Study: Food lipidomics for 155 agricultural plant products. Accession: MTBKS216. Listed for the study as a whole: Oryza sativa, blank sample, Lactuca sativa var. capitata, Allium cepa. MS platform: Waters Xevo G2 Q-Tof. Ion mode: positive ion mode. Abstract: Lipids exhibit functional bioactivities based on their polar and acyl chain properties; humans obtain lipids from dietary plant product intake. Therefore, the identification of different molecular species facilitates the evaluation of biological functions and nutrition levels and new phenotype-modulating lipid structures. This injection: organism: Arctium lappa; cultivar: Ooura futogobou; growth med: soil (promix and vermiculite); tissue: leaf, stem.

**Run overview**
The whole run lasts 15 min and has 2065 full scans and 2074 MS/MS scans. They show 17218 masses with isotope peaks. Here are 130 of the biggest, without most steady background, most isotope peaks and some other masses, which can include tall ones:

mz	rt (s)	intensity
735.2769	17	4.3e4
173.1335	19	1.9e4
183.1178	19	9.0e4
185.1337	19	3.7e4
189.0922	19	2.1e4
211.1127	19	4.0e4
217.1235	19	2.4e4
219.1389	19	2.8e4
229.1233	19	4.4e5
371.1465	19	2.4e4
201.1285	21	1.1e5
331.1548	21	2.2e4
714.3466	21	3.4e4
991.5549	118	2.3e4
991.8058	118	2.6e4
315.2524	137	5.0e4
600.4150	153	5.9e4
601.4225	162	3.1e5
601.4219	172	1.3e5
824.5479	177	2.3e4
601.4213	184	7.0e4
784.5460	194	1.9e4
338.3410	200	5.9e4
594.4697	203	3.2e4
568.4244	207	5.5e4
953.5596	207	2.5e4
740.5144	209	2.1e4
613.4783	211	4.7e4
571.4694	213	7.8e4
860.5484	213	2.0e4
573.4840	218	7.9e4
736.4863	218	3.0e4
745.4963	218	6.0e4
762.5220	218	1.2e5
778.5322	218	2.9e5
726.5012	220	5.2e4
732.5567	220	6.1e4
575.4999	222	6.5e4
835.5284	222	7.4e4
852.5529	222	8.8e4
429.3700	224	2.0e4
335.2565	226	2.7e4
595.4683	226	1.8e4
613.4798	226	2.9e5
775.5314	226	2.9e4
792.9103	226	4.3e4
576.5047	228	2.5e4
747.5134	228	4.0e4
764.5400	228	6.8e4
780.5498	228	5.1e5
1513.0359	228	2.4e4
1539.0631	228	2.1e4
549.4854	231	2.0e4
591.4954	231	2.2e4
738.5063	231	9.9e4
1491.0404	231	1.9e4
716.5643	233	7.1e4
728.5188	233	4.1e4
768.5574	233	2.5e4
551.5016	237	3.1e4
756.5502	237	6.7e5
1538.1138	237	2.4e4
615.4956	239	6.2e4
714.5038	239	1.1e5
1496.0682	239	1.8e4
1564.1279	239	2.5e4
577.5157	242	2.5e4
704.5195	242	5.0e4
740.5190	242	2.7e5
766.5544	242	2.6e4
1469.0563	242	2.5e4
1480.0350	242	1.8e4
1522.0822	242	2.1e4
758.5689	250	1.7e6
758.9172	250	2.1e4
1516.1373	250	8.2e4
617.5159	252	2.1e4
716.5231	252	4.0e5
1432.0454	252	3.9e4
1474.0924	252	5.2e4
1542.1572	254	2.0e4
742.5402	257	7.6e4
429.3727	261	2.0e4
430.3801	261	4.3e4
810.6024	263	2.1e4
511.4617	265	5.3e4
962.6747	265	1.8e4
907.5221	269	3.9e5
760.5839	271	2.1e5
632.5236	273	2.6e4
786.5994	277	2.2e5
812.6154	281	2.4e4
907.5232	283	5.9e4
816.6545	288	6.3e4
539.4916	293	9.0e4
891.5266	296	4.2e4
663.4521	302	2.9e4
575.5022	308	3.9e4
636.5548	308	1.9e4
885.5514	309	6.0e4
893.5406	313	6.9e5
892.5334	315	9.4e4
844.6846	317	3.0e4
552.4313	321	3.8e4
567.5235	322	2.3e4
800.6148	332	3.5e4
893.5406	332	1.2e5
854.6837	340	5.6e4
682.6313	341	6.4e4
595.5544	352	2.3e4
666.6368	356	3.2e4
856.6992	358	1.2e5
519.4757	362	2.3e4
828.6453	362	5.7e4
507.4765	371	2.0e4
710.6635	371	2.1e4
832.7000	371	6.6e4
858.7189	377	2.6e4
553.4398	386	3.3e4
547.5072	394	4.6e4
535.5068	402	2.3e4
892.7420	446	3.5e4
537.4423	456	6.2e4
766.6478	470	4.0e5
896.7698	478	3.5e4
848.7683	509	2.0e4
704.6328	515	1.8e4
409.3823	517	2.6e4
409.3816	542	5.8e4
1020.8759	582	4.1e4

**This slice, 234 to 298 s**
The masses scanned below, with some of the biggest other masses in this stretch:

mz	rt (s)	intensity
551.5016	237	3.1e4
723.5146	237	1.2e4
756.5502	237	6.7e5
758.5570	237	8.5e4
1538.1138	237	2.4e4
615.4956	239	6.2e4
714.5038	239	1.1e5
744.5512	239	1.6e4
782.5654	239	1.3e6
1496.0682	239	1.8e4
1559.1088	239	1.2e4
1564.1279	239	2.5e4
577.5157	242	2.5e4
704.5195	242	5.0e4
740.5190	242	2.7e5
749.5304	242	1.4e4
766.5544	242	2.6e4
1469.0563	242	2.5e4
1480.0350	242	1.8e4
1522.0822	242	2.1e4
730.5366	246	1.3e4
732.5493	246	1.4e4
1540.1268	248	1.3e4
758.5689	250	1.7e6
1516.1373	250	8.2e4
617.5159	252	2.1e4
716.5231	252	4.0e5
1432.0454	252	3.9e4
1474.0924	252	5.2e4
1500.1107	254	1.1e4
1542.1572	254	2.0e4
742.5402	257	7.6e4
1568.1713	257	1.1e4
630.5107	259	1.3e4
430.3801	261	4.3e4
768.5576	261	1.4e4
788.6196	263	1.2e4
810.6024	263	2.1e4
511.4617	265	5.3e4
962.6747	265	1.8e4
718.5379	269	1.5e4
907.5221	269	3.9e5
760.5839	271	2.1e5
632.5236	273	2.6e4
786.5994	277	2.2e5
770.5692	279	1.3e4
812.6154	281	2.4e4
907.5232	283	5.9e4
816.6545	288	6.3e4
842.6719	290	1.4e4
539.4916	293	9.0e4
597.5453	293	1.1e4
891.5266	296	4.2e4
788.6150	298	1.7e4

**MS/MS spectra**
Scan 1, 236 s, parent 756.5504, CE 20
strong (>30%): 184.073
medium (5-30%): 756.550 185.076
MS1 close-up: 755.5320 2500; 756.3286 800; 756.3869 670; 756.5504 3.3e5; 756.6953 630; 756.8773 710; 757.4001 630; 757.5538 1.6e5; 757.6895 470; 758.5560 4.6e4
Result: Likely formula C42H78NO8P ([M+H]+, ion C42H79NO8P+). (p = 0.98).
Peak formulas, by exact mass:
  184.073 C5H15NO4P+
  756.550 C42H79NO8P+ (precursor)

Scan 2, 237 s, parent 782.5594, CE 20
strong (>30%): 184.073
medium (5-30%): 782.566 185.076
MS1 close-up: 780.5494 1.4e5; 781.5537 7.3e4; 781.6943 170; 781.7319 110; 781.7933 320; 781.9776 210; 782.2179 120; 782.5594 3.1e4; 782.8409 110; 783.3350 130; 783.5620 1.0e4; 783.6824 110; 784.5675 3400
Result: Likely the lipid PC 36:5 (C44H78NO8P, [M+H]+). What was isolated is the M+2 isotope of that ion. (p = 0.82)

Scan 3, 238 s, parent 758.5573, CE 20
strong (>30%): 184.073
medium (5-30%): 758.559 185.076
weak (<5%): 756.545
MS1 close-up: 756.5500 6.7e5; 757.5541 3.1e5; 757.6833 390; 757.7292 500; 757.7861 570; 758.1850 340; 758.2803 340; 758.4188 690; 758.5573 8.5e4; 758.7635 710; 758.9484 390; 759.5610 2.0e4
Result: Likely the lipid PC 34:3 (C42H78NO8P, [M+H]+). What was isolated is the M+2 isotope of that ion. (p = 0.82)

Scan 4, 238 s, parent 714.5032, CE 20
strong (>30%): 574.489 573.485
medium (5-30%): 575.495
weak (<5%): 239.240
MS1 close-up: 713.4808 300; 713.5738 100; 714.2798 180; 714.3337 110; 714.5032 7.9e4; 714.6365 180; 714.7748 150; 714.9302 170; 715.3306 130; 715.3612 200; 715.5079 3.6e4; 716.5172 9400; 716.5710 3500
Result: Lipid: PE 34:3 (C39H72NO8P, [M+H]+).
Peak formulas, by exact mass:
  573.485 C37H65O4+ loss of C2H8NO4P

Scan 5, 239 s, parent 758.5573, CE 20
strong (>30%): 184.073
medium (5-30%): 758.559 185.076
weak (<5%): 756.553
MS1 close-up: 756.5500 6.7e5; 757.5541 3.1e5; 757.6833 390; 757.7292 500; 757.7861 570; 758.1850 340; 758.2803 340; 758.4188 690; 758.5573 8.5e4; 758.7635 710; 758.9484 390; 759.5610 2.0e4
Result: Likely the lipid PC 34:3 (C42H78NO8P, [M+H]+). What was isolated is the M+2 isotope of that ion. (p = 0.82)

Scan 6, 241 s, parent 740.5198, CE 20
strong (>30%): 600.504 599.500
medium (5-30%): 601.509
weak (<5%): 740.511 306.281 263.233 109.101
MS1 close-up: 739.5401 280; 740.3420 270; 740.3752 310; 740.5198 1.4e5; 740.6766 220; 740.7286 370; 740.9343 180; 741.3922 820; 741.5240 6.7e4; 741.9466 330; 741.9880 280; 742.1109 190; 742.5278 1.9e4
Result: PE 36:4, C41H74NO8P, [M+H]+; phosphatidylethanolamine by its class-specific fragments.
Peak formulas, by exact mass:
  109.101 C8H13+
  599.500 C39H67O4+ loss of C2H8NO4P

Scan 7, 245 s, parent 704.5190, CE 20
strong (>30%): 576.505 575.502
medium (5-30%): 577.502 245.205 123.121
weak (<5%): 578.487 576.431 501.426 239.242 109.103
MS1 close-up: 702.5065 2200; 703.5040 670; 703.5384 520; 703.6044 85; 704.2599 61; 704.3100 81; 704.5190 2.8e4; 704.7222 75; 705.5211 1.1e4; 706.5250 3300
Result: Likely formula C38H71O8P ([M+NH4]+, ion C38H75NO8P+). (p = 0.95). Class: Glycerophospholipids.
Peak formulas, by exact mass:
  575.502 C37H67O4+

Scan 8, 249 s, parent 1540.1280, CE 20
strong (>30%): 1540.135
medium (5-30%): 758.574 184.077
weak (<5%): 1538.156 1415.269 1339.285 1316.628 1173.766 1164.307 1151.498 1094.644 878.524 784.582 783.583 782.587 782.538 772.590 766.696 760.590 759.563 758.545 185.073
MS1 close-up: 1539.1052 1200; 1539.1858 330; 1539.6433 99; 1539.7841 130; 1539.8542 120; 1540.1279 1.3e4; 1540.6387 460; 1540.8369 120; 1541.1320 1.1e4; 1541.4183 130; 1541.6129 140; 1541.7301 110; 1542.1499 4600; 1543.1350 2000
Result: Ion formula probably C86H161N2O16P2+. This ion alone may not settle the call.

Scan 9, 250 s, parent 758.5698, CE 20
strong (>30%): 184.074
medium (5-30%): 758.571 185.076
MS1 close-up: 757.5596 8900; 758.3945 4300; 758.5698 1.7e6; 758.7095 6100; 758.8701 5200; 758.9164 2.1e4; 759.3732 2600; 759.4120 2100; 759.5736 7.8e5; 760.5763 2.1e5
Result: Level 3: PC 34:2 | C42H80NO8P | [M+H]+.
Peak formulas, by exact mass:
  184.074 C5H15NO4P+
  758.571 C42H81NO8P+ (precursor)

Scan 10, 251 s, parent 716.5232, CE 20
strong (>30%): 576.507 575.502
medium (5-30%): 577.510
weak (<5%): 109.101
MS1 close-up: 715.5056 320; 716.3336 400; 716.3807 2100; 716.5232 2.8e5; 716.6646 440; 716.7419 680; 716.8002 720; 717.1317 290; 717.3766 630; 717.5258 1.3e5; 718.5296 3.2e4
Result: Fragments are those of a phosphatidylethanolamine. Mass fits PE 34:2, C39H74NO8P, as [M+H]+.
Peak formulas, by exact mass:
  575.502 C37H67O4+ loss of C2H8NO4P

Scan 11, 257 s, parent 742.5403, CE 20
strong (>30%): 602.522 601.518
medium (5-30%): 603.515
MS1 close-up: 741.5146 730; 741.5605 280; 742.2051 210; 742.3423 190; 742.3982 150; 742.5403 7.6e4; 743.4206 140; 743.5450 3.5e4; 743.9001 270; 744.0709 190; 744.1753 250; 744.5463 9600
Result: PE 36:3, C41H76NO8P, [M+H]+; phosphatidylethanolamine by its class-specific fragments.
Peak formulas, by exact mass:
  601.518 C39H69O4+ loss of C2H8NO4P

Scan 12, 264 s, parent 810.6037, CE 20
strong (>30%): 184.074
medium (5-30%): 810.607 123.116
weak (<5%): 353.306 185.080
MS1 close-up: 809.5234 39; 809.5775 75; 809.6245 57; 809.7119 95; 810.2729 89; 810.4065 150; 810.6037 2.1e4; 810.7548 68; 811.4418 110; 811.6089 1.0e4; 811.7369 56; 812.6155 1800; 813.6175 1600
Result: Fragments are those of a phosphatidylcholine. Mass fits PC 38:4, C46H84NO8P, as [M+H]+.
Peak formulas, by exact mass:
  123.116 C9H15+
  184.074 C5H15NO4P+
  353.306 C22H41O3+
  810.607 C46H85NO8P+ (precursor)

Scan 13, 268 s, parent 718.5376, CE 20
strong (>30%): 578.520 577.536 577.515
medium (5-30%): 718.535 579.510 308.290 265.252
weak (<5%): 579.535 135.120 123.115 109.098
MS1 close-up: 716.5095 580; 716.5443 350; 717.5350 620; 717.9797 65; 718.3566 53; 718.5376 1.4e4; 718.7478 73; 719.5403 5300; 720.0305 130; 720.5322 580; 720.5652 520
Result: PE 34:1, C39H76NO8P, [M+H]+; phosphatidylethanolamine by its class-specific fragments.
Peak formulas, by exact mass:
  265.252 C18H33O+
  579.510 C33H72O5P+ loss of C6H5NO3
  579.535 C37H71O4+ loss of C2H6NO4P
  718.535 C39H77NO8P+ (precursor)

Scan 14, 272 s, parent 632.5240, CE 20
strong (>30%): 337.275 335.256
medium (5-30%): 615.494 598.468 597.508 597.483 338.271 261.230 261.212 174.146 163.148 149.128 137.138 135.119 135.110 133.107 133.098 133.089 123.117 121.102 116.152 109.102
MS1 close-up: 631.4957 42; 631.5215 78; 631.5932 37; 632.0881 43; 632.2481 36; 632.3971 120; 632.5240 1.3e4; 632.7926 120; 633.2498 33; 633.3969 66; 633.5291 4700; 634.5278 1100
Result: Composition C39H70NO5+; not identified further. (p = 0.98). Class: Glycerolipids.
Peak formulas, by exact mass:
  109.102 C8H13+
  121.102 C9H13+
  123.117 C9H15+
  163.148 C12H19+
  335.256 C21H35O3+
  337.275 C21H37O3+
  338.271 C20H36NO3+
  597.508 C39H67NO3+•
  615.494 C39H67O5+ loss of NH3

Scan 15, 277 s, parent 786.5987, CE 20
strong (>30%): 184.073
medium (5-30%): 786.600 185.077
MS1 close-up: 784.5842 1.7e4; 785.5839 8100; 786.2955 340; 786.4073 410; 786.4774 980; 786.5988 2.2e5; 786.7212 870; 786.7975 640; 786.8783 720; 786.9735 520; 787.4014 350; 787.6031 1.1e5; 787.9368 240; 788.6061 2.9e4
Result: Composition C44H85NO8P+; not identified further. (p = 1.00).
Peak formulas, by exact mass:
  184.073 C5H15NO4P+
  786.600 C44H85NO8P+ (precursor)

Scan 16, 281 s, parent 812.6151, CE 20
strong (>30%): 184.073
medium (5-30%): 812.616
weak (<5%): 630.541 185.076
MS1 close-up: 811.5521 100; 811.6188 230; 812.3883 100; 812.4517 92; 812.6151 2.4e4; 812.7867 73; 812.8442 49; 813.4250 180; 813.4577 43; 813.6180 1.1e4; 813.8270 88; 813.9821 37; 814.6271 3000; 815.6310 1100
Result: [M+H]+ of PC 38:3, C46H86NO8P (rule-based lipid annotation).
Peak formulas, by exact mass:
  184.073 C5H15NO4P+
  812.616 C46H87NO8P+ (precursor)

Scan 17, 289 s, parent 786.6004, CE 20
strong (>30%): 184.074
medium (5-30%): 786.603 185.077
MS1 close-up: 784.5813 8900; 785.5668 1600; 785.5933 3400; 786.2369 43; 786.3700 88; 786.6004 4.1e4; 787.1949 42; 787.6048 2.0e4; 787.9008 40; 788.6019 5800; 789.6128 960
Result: Composition C44H85NO8P+; not identified further. (p = 0.92). Class: Glycerophospholipids.
Peak formulas, by exact mass:
  184.074 C5H15NO4P+
  786.603 C44H85NO8P+ (precursor)

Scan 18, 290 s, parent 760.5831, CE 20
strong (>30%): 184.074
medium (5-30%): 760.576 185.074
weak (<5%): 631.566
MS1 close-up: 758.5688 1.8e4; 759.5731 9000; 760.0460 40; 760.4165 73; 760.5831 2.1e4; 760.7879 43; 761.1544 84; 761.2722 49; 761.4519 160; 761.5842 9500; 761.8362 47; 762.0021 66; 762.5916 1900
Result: Level 3: PC 34:1 | C42H82NO8P | [M+H]+.
Peak formulas, by exact mass:
  184.074 C5H15NO4P+
  631.566 C41H75O4+
  760.576 C42H83NO8P+ (precursor)

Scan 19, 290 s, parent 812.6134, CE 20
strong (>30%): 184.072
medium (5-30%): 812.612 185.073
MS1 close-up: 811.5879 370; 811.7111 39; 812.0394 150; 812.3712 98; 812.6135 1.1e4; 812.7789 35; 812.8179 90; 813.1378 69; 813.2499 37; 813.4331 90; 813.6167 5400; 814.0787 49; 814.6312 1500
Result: Fragments are those of a phosphatidylcholine. Mass fits PC 38:3, C46H86NO8P, as [M+H]+. Sum composition; the individual chains are not resolved.

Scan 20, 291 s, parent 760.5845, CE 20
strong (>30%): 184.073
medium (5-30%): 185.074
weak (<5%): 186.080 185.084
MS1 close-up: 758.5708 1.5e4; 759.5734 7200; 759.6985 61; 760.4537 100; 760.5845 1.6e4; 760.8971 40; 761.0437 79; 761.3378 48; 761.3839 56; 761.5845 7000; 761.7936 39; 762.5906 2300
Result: Fragments are those of a phosphatidylcholine. Mass fits PC 34:1, C42H82NO8P, as [M+H]+.
Peak formulas, by exact mass:
  184.073 C5H15NO4P+

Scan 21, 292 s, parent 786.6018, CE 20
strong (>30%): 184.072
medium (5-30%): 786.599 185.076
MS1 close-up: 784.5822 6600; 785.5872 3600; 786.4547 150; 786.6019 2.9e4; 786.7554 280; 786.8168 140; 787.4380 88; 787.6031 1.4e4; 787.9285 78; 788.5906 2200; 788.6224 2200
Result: Composition C44H85NO8P+; not identified further. (p = 1.00).
Peak formulas, by exact mass:
  184.072 C5H15NO4P+
  786.599 C44H85NO8P+ (precursor)

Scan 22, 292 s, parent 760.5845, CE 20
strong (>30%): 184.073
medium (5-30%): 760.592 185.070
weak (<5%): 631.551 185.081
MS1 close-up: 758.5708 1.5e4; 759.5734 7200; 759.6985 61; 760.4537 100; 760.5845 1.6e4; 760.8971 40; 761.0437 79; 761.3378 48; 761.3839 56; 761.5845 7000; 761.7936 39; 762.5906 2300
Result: Level 3: PC 34:1 | C42H82NO8P | [M+H]+. Sum composition; the individual chains are not resolved.
Peak formulas, by exact mass:
  184.073 C5H15NO4P+
  760.592 C42H83NO8P+ (precursor)

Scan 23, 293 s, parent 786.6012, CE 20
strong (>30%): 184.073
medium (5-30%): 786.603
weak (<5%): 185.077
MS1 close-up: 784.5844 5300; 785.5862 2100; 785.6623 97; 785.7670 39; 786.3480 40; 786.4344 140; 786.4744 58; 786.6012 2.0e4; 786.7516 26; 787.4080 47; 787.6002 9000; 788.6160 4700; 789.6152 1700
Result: Composition C44H85NO8P+; not identified further. (p = 1.00).
Peak formulas, by exact mass:
  184.073 C5H15NO4P+
  786.603 C44H85NO8P+ (precursor)

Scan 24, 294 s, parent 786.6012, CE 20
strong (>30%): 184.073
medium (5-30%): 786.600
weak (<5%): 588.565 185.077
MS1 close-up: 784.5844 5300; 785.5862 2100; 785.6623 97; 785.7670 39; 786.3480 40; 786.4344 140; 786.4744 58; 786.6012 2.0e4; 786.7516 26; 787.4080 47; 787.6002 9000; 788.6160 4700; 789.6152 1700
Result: Composition C44H85NO8P+; not identified further. (p = 1.00).
Peak formulas, by exact mass:
  184.073 C5H15NO4P+
  786.600 C44H85NO8P+ (precursor)

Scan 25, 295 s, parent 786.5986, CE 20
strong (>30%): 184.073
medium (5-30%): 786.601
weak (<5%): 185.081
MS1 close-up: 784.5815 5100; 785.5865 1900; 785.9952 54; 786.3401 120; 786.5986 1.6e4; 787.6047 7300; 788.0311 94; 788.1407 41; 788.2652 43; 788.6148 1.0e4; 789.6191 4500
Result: Composition C44H85NO8P+; not identified further. (p = 1.00). Class: Glycerophospholipids.
Peak formulas, by exact mass:
  184.073 C5H15NO4P+
  786.601 C44H85NO8P+ (precursor)

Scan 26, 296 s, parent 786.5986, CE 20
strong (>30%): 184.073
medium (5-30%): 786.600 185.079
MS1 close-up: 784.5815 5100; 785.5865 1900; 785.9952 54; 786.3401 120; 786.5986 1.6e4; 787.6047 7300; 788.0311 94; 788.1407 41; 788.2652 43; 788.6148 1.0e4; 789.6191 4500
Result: Composition C44H85NO8P+; not identified further. (p = 0.97).
Peak formulas, by exact mass:
  184.073 C5H15NO4P+
  786.600 C44H85NO8P+ (precursor)

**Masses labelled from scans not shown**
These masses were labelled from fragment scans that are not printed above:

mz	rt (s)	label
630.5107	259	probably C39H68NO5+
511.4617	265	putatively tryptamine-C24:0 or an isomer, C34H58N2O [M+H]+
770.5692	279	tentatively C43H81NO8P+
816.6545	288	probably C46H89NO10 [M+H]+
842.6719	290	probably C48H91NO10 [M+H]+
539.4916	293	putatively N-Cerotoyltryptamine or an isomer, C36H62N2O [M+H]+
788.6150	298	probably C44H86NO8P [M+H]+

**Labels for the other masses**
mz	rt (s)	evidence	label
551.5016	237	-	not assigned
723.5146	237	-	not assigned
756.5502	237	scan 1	probably C42H78NO8P [M+H]+
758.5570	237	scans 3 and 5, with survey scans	probably an isotope peak of 756.5502
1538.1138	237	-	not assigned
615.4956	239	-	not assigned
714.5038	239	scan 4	PE 34:3, C39H72NO8P [M+H]+
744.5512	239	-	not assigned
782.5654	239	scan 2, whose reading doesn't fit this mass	not assigned
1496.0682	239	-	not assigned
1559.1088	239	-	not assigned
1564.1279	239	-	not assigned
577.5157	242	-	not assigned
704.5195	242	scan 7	probably C38H71O8P [M+NH4]+
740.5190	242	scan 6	PE 36:4, C41H74NO8P [M+H]+
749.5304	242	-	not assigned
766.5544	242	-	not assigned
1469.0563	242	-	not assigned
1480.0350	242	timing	probably [2M+H]+ of the molecule that gives 740.5190 (PE 36:4)
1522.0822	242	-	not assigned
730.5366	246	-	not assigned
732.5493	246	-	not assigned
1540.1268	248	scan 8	tentatively C86H161N2O16P2+
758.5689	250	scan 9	PC 34:2, C42H80NO8P [M+H]+
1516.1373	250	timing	probably [2M+H]+ of the molecule that gives 758.5689 (PC 34:2)
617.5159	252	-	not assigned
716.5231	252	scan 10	PE 34:2, C39H74NO8P [M+H]+
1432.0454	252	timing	probably [2M+H]+ of the molecule that gives 716.5231 (PE 34:2)
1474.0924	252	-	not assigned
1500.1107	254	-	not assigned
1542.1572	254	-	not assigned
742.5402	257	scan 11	PE 36:3, C41H76NO8P [M+H]+
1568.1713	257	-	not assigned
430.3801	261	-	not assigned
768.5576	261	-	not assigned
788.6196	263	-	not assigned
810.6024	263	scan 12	PC 38:4, C46H84NO8P [M+H]+
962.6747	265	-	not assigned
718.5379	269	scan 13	PE 34:1, C39H76NO8P [M+H]+
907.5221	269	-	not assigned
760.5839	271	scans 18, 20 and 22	PC 34:1, C42H82NO8P [M+H]+
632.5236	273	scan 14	C39H70NO5+
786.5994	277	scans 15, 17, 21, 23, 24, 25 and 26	C44H85NO8P+
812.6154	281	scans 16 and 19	PC 38:3, C46H86NO8P [M+H]+
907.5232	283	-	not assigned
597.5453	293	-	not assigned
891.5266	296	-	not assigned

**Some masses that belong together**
- At 242 s, 2 masses probably come from one molecule, PE 36:4 (C41H74NO8P): 740.5190 [M+H]+ and 1480.0350 [2M+H]+.
- At 250 s, 2 masses probably come from one molecule, PC 34:2 (C42H80NO8P): 758.5689 [M+H]+ and 1516.1373 [2M+H]+.
- At 252 s, 2 masses probably come from one molecule, PE 34:2 (C39H74NO8P): 716.5231 [M+H]+ and 1432.0454 [2M+H]+.